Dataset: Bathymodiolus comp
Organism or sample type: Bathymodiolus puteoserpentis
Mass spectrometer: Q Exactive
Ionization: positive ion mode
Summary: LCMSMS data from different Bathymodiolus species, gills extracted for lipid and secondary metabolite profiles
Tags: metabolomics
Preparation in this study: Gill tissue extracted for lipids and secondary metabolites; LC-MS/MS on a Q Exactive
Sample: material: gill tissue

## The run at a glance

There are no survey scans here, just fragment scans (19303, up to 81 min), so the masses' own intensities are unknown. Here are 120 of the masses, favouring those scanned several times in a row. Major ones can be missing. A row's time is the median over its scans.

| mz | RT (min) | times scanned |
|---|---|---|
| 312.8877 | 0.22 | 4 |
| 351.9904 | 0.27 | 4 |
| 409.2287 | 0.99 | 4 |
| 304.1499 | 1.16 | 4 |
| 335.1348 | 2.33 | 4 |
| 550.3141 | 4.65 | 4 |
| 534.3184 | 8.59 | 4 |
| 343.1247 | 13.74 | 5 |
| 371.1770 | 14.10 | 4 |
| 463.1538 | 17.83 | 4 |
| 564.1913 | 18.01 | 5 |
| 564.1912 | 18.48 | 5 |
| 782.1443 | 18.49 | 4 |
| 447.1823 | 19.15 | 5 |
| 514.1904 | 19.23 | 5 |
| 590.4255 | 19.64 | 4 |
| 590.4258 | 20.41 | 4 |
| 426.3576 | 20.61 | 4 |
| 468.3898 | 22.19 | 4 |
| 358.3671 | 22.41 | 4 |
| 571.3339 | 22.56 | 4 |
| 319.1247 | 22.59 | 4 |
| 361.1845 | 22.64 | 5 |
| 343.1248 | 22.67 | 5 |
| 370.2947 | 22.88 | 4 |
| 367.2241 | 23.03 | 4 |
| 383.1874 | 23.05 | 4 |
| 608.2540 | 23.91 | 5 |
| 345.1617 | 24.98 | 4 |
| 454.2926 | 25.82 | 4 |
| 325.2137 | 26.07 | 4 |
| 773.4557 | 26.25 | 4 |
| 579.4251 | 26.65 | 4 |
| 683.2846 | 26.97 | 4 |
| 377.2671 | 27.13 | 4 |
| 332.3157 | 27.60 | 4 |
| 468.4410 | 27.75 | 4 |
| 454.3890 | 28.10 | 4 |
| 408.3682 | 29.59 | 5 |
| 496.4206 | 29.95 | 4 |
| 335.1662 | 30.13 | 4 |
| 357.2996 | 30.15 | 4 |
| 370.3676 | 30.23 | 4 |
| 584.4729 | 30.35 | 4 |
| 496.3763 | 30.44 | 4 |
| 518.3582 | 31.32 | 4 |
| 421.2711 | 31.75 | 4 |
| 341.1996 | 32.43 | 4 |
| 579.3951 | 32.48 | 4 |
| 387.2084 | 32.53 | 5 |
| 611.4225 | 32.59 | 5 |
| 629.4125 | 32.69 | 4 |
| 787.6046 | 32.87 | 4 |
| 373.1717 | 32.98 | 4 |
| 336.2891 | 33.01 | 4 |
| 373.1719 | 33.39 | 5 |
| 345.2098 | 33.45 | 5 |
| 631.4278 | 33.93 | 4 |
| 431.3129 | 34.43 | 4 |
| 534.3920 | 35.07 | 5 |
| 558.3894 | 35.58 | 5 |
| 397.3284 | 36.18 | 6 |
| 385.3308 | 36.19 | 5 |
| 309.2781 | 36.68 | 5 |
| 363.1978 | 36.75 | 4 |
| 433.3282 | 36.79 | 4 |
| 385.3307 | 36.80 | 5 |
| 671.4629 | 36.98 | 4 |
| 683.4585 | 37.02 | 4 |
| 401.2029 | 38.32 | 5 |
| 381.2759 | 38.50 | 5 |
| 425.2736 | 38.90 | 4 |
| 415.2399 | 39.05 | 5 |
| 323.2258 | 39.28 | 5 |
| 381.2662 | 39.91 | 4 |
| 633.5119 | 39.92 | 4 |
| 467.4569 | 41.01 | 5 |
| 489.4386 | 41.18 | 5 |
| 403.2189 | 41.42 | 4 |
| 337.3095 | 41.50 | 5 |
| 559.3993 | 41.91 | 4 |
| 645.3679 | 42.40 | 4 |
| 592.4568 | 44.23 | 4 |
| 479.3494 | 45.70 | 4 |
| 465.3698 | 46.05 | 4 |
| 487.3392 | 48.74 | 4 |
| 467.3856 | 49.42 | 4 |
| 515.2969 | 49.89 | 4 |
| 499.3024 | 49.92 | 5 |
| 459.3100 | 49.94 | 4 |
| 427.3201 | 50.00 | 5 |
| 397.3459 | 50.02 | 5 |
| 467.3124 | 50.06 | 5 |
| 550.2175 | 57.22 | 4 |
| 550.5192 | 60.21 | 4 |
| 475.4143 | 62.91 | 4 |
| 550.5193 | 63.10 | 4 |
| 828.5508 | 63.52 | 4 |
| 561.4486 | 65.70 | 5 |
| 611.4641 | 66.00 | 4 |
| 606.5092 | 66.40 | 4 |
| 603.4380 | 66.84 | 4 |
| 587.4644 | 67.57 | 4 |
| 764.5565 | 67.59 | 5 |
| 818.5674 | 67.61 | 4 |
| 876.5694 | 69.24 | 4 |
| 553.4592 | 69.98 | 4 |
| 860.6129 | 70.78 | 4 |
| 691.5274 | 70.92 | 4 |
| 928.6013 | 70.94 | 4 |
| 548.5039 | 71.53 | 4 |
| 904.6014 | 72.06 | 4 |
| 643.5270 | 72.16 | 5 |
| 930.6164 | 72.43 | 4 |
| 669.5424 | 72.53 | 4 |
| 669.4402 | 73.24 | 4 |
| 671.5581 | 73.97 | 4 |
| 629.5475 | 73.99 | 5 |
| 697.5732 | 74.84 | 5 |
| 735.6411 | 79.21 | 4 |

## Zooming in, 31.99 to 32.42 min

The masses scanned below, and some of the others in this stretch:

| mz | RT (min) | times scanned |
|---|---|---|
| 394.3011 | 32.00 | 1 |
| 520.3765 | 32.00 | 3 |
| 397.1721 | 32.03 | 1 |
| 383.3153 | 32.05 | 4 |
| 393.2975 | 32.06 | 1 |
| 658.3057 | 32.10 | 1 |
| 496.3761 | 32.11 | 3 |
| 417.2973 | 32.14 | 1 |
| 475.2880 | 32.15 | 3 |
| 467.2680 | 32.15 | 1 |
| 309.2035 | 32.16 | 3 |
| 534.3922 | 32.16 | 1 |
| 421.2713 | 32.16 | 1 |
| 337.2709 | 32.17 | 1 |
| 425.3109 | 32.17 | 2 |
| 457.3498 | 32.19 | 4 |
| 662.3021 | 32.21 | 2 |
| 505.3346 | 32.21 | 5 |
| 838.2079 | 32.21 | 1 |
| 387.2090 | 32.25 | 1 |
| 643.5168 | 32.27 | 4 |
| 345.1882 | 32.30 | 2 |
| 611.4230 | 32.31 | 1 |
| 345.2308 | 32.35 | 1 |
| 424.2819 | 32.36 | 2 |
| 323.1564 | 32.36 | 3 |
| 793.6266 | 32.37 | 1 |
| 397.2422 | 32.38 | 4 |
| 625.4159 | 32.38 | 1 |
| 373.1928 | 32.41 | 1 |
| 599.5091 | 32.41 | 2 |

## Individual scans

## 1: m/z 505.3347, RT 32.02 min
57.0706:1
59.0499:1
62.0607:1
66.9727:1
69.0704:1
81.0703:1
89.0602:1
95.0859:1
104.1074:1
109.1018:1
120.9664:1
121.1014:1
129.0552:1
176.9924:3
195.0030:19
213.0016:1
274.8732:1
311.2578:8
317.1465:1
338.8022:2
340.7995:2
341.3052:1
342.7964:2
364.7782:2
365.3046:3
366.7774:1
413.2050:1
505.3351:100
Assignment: Ion formula C24H50NaO9+; adduct and structure open. This ion alone may not settle the call.

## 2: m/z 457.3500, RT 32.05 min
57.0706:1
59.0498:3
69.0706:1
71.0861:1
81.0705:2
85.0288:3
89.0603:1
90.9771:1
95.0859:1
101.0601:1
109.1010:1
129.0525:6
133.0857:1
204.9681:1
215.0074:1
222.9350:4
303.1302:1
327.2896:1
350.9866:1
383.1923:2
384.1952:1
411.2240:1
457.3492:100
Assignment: Ion C24H50NaO6+, likely [M+Na]+ of C24H50O6; structure open. (p = 0.73).
Fragment ions: 457.3492 C24H50NaO6+ precursor; 327.2896 C20H39O3+; 129.0525 C4H10NaO3+; 109.1010 C8H13+; 101.0601 C5H9O2+; 95.0859 C7H11+; 85.0288 C4H5O2+; 81.0705 C6H9+; 71.0861 C5H11+; 69.0706 C5H9+; 59.0498 C3H7O+; 57.0706 C4H9+

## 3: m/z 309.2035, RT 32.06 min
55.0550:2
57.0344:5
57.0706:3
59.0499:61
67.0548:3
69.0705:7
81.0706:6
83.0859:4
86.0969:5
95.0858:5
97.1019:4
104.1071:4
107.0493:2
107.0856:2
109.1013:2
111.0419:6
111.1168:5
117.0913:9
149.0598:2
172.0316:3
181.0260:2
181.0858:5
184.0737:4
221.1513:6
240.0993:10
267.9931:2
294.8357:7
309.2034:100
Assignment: Ion C16H30NaO4+, likely [M+Na]+ of C16H30O4; structure open. (p = 0.80).
Fragment ions: 309.2034 C16H30NaO4+ precursor; 221.1513 C12H22NaO2+ (loss of C4H8O2); 117.0913 C6H13O2+ (loss of C10H17NaO2); 111.1168 C8H15+ (loss of C8H15NaO4); 111.0419 C4H8NaO2+ (loss of C12H22O2); 97.1019 C7H13+; 95.0858 C7H11+; 83.0859 C6H11+; 81.0706 C6H9+; 69.0705 C5H9+; 67.0548 C5H7+; 59.0499 C3H7O+; 57.0706 C4H9+; 57.0344 C3H5O+
Ranked candidates for C16H30O4 [M+Na]+: 3-butanoyloxydodecanoic acid, CCCCCCCCCC(CC(=O)O)OC(=O)CCC, p=16%; CCCCCCCCCCC(OC(=O)CCC)C(=O)O (in silico), p=3%; none of these, p=81%

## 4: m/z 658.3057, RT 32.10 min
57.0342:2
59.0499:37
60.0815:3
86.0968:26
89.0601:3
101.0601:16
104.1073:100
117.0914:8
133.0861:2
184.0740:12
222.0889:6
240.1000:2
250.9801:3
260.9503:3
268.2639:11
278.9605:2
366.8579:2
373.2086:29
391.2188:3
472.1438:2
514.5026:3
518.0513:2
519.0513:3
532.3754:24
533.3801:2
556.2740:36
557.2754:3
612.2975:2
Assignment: Small ions: 117.0914 C6H13O2+, 104.1073 C5H14NO+, 101.0601 C5H9O2+, 86.0968 C5H12N+. Commonly read as 104.1073 (choline), though other structures fit. Formula: undetermined. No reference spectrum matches.

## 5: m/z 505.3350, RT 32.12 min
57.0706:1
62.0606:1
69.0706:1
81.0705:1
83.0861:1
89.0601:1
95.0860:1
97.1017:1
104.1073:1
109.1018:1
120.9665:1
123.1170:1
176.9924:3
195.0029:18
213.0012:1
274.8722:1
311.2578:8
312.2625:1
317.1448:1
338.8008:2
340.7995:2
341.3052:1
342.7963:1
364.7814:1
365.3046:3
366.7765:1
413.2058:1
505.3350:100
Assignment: Ion formula C24H50NaO9+; adduct and structure open. This ion alone may not settle the call.

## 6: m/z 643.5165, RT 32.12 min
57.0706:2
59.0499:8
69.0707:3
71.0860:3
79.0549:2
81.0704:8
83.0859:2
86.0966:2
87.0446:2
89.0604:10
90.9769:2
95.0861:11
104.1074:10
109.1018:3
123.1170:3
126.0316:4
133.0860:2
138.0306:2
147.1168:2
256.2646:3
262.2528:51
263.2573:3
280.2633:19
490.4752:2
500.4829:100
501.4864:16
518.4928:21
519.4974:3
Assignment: [M+H]+ of C36H71N2O5P; a weak lead is CCCCCCCCCC=CCCC=CC(O)C(COP(=O)(O)CCN)NC(=O)CCCCCCCCCCCCCCC or something close to it. (p = 0.52). Likely class: Sphingolipids.
Fragment ions: 518.4928 C34H64NO2+ (loss of C2H8NO3P); 500.4829 C34H62NO+; 280.2633 C18H34NO+; 262.2528 C18H32N+; 104.1074 C5H14NO+; 95.0861 C7H11+; 81.0704 C6H9+; 59.0499 C3H7O+
Ranked candidates for C36H71N2O5P [M+H]+: CCCCCCCCCC=CCCC=CC(O)C(COP(=O)(O)CCN)NC(=O)CCCCCCCCCCCCCCC, p=38%; none of these, p=62%

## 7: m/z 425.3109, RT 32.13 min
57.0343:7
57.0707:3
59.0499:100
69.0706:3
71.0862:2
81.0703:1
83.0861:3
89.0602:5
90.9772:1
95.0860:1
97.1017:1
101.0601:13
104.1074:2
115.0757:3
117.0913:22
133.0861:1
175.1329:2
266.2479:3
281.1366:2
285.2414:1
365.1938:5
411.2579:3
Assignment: [M+H]+ of C21H44O8, probably PPG (7), CC(O)COC(C)COC(C)COC(C)COC(C)COC(C)COC(C)CO. (p = 0.71).
Fragment ions: 117.0913 C6H13O2+; 101.0601 C5H9O2+; 89.0602 C4H9O2+ (piece *COC(C)CO); 59.0499 C3H7O+; 57.0343 C3H5O+
Ranked candidates for C21H44O8 [M+H]+: PPG (7), CC(O)COC(C)COC(C)COC(C)COC(C)COC(C)COC(C)CO, p=71%; none of these, p=29%

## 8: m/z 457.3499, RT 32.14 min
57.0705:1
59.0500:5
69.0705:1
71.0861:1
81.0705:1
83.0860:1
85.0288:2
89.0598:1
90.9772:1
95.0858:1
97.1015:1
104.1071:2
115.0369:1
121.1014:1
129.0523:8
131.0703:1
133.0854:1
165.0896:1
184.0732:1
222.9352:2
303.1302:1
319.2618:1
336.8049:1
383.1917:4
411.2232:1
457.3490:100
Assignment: Ion C24H50NaO6+, likely [M+Na]+ of C24H50O6; structure open. (p = 0.74).
Fragment ions: 457.3490 C24H50NaO6+ precursor; 131.0703 C6H11O3+; 129.0523 C4H10NaO3+; 121.1014 C9H13+; 115.0369 C3H8NaO3+; 97.1015 C7H13+; 95.0858 C7H11+; 85.0288 C4H5O2+; 83.0860 C6H11+; 81.0705 C6H9+; 71.0861 C5H11+; 69.0705 C5H9+; 59.0500 C3H7O+; 57.0705 C4H9+

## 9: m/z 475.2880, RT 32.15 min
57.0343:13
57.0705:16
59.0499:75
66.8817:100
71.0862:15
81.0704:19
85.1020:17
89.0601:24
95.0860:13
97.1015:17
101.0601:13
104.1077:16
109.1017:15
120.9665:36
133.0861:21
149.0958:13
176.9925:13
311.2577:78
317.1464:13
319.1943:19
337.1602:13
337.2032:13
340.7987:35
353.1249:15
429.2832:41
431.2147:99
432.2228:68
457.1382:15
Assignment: Losses from the precursor: CH2O2 to 429.2832. Small ions: 133.0861 C6H13O3+, 109.1017 C8H13+, 104.1077 C5H14NO+, 101.0601 C5H9O2+, 97.1015 C7H13+, 95.0860 C7H11+, 89.0601 C4H9O2+, 85.1020 C6H13+, 81.0704 C6H9+, 71.0862 C5H11+, 59.0499 C3H7O+, 57.0705 C4H9+. Commonly read as 133.0861 (polyethylene glycol unit), 104.1077 (choline), 89.0601 (polyethylene glycol unit), though other structures fit. Formula: undetermined. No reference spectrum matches.

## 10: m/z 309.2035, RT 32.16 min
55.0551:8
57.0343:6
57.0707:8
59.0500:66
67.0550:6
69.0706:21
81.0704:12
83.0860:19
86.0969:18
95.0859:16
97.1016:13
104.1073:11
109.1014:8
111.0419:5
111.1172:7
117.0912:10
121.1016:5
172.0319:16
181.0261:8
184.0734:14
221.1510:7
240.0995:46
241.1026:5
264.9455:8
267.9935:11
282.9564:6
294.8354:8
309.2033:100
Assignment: Small ions: 117.0912 C6H13O2+, 111.1172 C8H15+, 109.1014 C8H13+, 104.1073 C5H14NO+, 97.1016 C7H13+, 95.0859 C7H11+, 86.0969 C5H12N+, 83.0860 C6H11+, 81.0704 C6H9+, 69.0706 C5H9+, 67.0550 C5H7+. Commonly read as 104.1073 (choline), though other structures fit. Formula: undetermined. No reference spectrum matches.

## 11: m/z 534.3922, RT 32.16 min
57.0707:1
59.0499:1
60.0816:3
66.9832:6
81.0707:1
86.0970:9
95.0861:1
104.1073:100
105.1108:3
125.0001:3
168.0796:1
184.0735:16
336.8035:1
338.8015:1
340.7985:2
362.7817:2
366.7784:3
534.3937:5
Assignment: Tentative composition C28H57NO6P+. (p = 0.87). Likely class: Glycerophospholipids.
Fragment ions: 534.3937 C28H57NO6P+ precursor; 184.0735 C5H15NO4P+; 104.1073 C5H14NO+; 86.0970 C5H12N+

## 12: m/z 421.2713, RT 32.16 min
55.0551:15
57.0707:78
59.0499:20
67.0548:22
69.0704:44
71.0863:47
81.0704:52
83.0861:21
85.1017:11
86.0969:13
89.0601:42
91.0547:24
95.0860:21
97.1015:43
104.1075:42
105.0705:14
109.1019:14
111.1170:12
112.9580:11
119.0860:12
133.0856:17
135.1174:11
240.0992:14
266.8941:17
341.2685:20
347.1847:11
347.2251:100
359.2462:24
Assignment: Small ions: 135.1174 C10H15+, 119.0860 C9H11+, 111.1170 C8H15+, 109.1019 C8H13+, 105.0705 C8H9+, 104.1075 C5H14NO+, 97.1015 C7H13+, 95.0860 C7H11+, 91.0547 C7H7+, 89.0601 C4H9O2+, 86.0969 C5H12N+, 85.1017 C6H13+, 83.0861 C6H11+, 81.0704 C6H9+, 71.0863 C5H11+, 69.0704 C5H9+, 67.0548 C5H7+. Commonly read as 104.1075 (choline), 91.0547 (benzyl or tropylium), 89.0601 (polyethylene glycol unit), though other structures fit. Formula: undetermined. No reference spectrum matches.

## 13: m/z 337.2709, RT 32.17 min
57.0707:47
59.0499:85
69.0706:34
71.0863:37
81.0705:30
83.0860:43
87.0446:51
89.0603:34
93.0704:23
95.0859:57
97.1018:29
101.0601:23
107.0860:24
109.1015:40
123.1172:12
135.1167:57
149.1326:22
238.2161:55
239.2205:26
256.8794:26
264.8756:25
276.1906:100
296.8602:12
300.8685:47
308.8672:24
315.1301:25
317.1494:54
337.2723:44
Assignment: Small ions: 135.1167 C10H15+, 123.1172 C9H15+, 109.1015 C8H13+, 107.0860 C8H11+, 101.0601 C5H9O2+, 97.1018 C7H13+, 95.0859 C7H11+, 93.0704 C7H9+, 89.0603 C4H9O2+, 87.0446 C4H7O2+, 83.0860 C6H11+, 81.0705 C6H9+, 71.0863 C5H11+, 69.0706 C5H9+. Commonly read as 89.0603 (polyethylene glycol unit), though other structures fit. Formula: undetermined. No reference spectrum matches.

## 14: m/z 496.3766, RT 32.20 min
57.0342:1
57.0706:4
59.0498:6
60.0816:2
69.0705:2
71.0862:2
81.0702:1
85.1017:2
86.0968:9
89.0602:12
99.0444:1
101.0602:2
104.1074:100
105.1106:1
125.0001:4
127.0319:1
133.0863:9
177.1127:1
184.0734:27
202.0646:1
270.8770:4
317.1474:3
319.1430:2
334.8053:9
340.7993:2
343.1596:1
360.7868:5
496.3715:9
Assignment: Tentatively the lipid LPC O-17:0 (C25H54NO6P, [M+H]+). (p = 0.61).
Fragment ions: 184.0734 C5H15NO4P+; 104.1074 C5H14NO+; 86.0968 C5H12N+; 59.0498 C3H7O+; 57.0706 C4H9+

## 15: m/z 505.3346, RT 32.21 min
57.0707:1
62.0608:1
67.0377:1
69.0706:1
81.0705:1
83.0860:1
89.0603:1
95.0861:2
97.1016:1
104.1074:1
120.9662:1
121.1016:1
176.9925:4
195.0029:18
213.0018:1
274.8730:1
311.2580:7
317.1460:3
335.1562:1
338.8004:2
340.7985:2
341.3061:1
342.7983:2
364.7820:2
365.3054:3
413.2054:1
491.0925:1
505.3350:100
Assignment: Ion formula C24H50NaO9+; adduct and structure open. This ion alone may not settle the call.

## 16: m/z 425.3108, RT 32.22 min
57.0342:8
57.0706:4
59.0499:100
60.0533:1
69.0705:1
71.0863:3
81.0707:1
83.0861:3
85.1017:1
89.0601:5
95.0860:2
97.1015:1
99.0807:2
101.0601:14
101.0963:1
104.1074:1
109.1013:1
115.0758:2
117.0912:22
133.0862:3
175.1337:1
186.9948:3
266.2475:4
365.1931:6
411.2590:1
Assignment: [M+H]+ of C21H44O8, probably PPG (7), CC(O)COC(C)COC(C)COC(C)COC(C)COC(C)COC(C)CO. (p = 0.71).
Fragment ions: 117.0912 C6H13O2+; 101.0601 C5H9O2+; 89.0601 C4H9O2+ (piece *COC(C)CO); 59.0499 C3H7O+; 57.0342 C3H5O+
Ranked candidates for C21H44O8 [M+H]+: PPG (7), CC(O)COC(C)COC(C)COC(C)COC(C)COC(C)COC(C)CO, p=71%; none of these, p=29%

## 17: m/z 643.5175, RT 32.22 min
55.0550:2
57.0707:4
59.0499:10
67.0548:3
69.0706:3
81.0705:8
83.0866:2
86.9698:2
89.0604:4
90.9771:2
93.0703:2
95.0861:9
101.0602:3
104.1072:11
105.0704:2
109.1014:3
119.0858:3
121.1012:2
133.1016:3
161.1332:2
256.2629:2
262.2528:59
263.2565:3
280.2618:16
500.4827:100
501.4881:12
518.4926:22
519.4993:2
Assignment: [M+H]+ of C36H71N2O5P; a weak lead is CCCCCCCCCC=CCCC=CC(O)C(COP(=O)(O)CCN)NC(=O)CCCCCCCCCCCCCCC or something close to it. (p = 0.52).
Fragment ions: 500.4827 C34H62NO+; 262.2528 C18H32N+; 104.1072 C5H14NO+; 95.0861 C7H11+; 81.0705 C6H9+; 59.0499 C3H7O+
Ranked candidates for C36H71N2O5P [M+H]+: CCCCCCCCCC=CCCC=CC(O)C(COP(=O)(O)CCN)NC(=O)CCCCCCCCCCCCCCC, p=38%; none of these, p=62%

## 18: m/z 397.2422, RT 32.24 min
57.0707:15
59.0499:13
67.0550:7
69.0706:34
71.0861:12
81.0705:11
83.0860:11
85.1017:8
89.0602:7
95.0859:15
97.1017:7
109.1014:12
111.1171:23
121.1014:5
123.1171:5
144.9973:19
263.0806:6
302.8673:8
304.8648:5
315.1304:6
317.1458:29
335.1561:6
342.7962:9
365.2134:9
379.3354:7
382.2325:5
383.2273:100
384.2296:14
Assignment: Small ions: 123.1171 C9H15+, 111.1171 C8H15+, 109.1014 C8H13+, 97.1017 C7H13+, 95.0859 C7H11+, 89.0602 C4H9O2+, 85.1017 C6H13+, 83.0860 C6H11+, 81.0705 C6H9+, 71.0861 C5H11+, 69.0706 C5H9+, 67.0550 C5H7+. Candidate ion formulas, none certain: C18H37O9+, score 0.36. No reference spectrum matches.

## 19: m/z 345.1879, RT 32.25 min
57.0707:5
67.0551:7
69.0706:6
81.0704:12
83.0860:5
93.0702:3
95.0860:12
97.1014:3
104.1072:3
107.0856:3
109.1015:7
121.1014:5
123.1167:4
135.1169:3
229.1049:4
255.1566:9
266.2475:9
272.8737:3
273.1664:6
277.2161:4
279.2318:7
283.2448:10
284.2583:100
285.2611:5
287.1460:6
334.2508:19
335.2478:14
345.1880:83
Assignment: Small ions: 109.1015 C8H13+, 95.0860 C7H11+, 81.0704 C6H9+, 69.0706 C5H9+. Formula: undetermined. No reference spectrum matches.

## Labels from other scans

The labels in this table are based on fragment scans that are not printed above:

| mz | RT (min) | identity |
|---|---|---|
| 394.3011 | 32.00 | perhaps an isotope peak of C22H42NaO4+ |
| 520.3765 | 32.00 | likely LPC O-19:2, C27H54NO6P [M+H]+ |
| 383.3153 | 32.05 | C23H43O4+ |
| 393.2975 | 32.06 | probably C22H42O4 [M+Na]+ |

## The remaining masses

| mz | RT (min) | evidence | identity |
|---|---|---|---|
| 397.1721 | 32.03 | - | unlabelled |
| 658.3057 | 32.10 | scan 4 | unlabelled |
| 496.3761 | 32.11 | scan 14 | tentatively LPC O-17:0, C25H54NO6P [M+H]+ |
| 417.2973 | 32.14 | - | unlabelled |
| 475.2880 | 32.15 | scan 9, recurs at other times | unlabelled (perhaps background, or a peak's tail) |
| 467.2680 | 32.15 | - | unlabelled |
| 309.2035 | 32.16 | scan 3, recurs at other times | probably C16H30O4 [M+Na]+ (perhaps background, or a peak's tail) |
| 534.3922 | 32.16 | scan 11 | tentatively C28H57NO6P+ |
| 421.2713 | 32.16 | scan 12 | unlabelled |
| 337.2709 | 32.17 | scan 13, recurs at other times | unlabelled (perhaps background, or a peak's tail) |
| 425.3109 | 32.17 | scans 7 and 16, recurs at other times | likely PPG (7), C21H44O8 [M+H]+, usually a lab contaminant (perhaps background, or a peak's tail) |
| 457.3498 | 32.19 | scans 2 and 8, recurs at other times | probably C24H50O6 [M+Na]+ (perhaps background, or a peak's tail) |
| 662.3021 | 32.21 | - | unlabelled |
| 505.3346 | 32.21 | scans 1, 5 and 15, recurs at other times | probably C24H50NaO9+ (perhaps background, or a peak's tail) |
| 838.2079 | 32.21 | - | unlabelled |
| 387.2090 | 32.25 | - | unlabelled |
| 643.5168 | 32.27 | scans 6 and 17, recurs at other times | tentatively CCCCCCCCCC=CCCC=CC(O)C(COP(=O)(O)CCN)NC(=O)CCCCCCCCCCCCCCC or an isomer, C36H71N2O5P [M+H]+ (perhaps background, or a peak's tail) |
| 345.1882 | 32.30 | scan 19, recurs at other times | unlabelled (perhaps background, or a peak's tail) |
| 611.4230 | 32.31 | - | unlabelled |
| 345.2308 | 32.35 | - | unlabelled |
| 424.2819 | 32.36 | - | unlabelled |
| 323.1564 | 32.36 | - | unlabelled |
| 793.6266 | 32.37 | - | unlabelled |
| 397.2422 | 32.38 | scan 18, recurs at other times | unlabelled (perhaps background, or a peak's tail) |
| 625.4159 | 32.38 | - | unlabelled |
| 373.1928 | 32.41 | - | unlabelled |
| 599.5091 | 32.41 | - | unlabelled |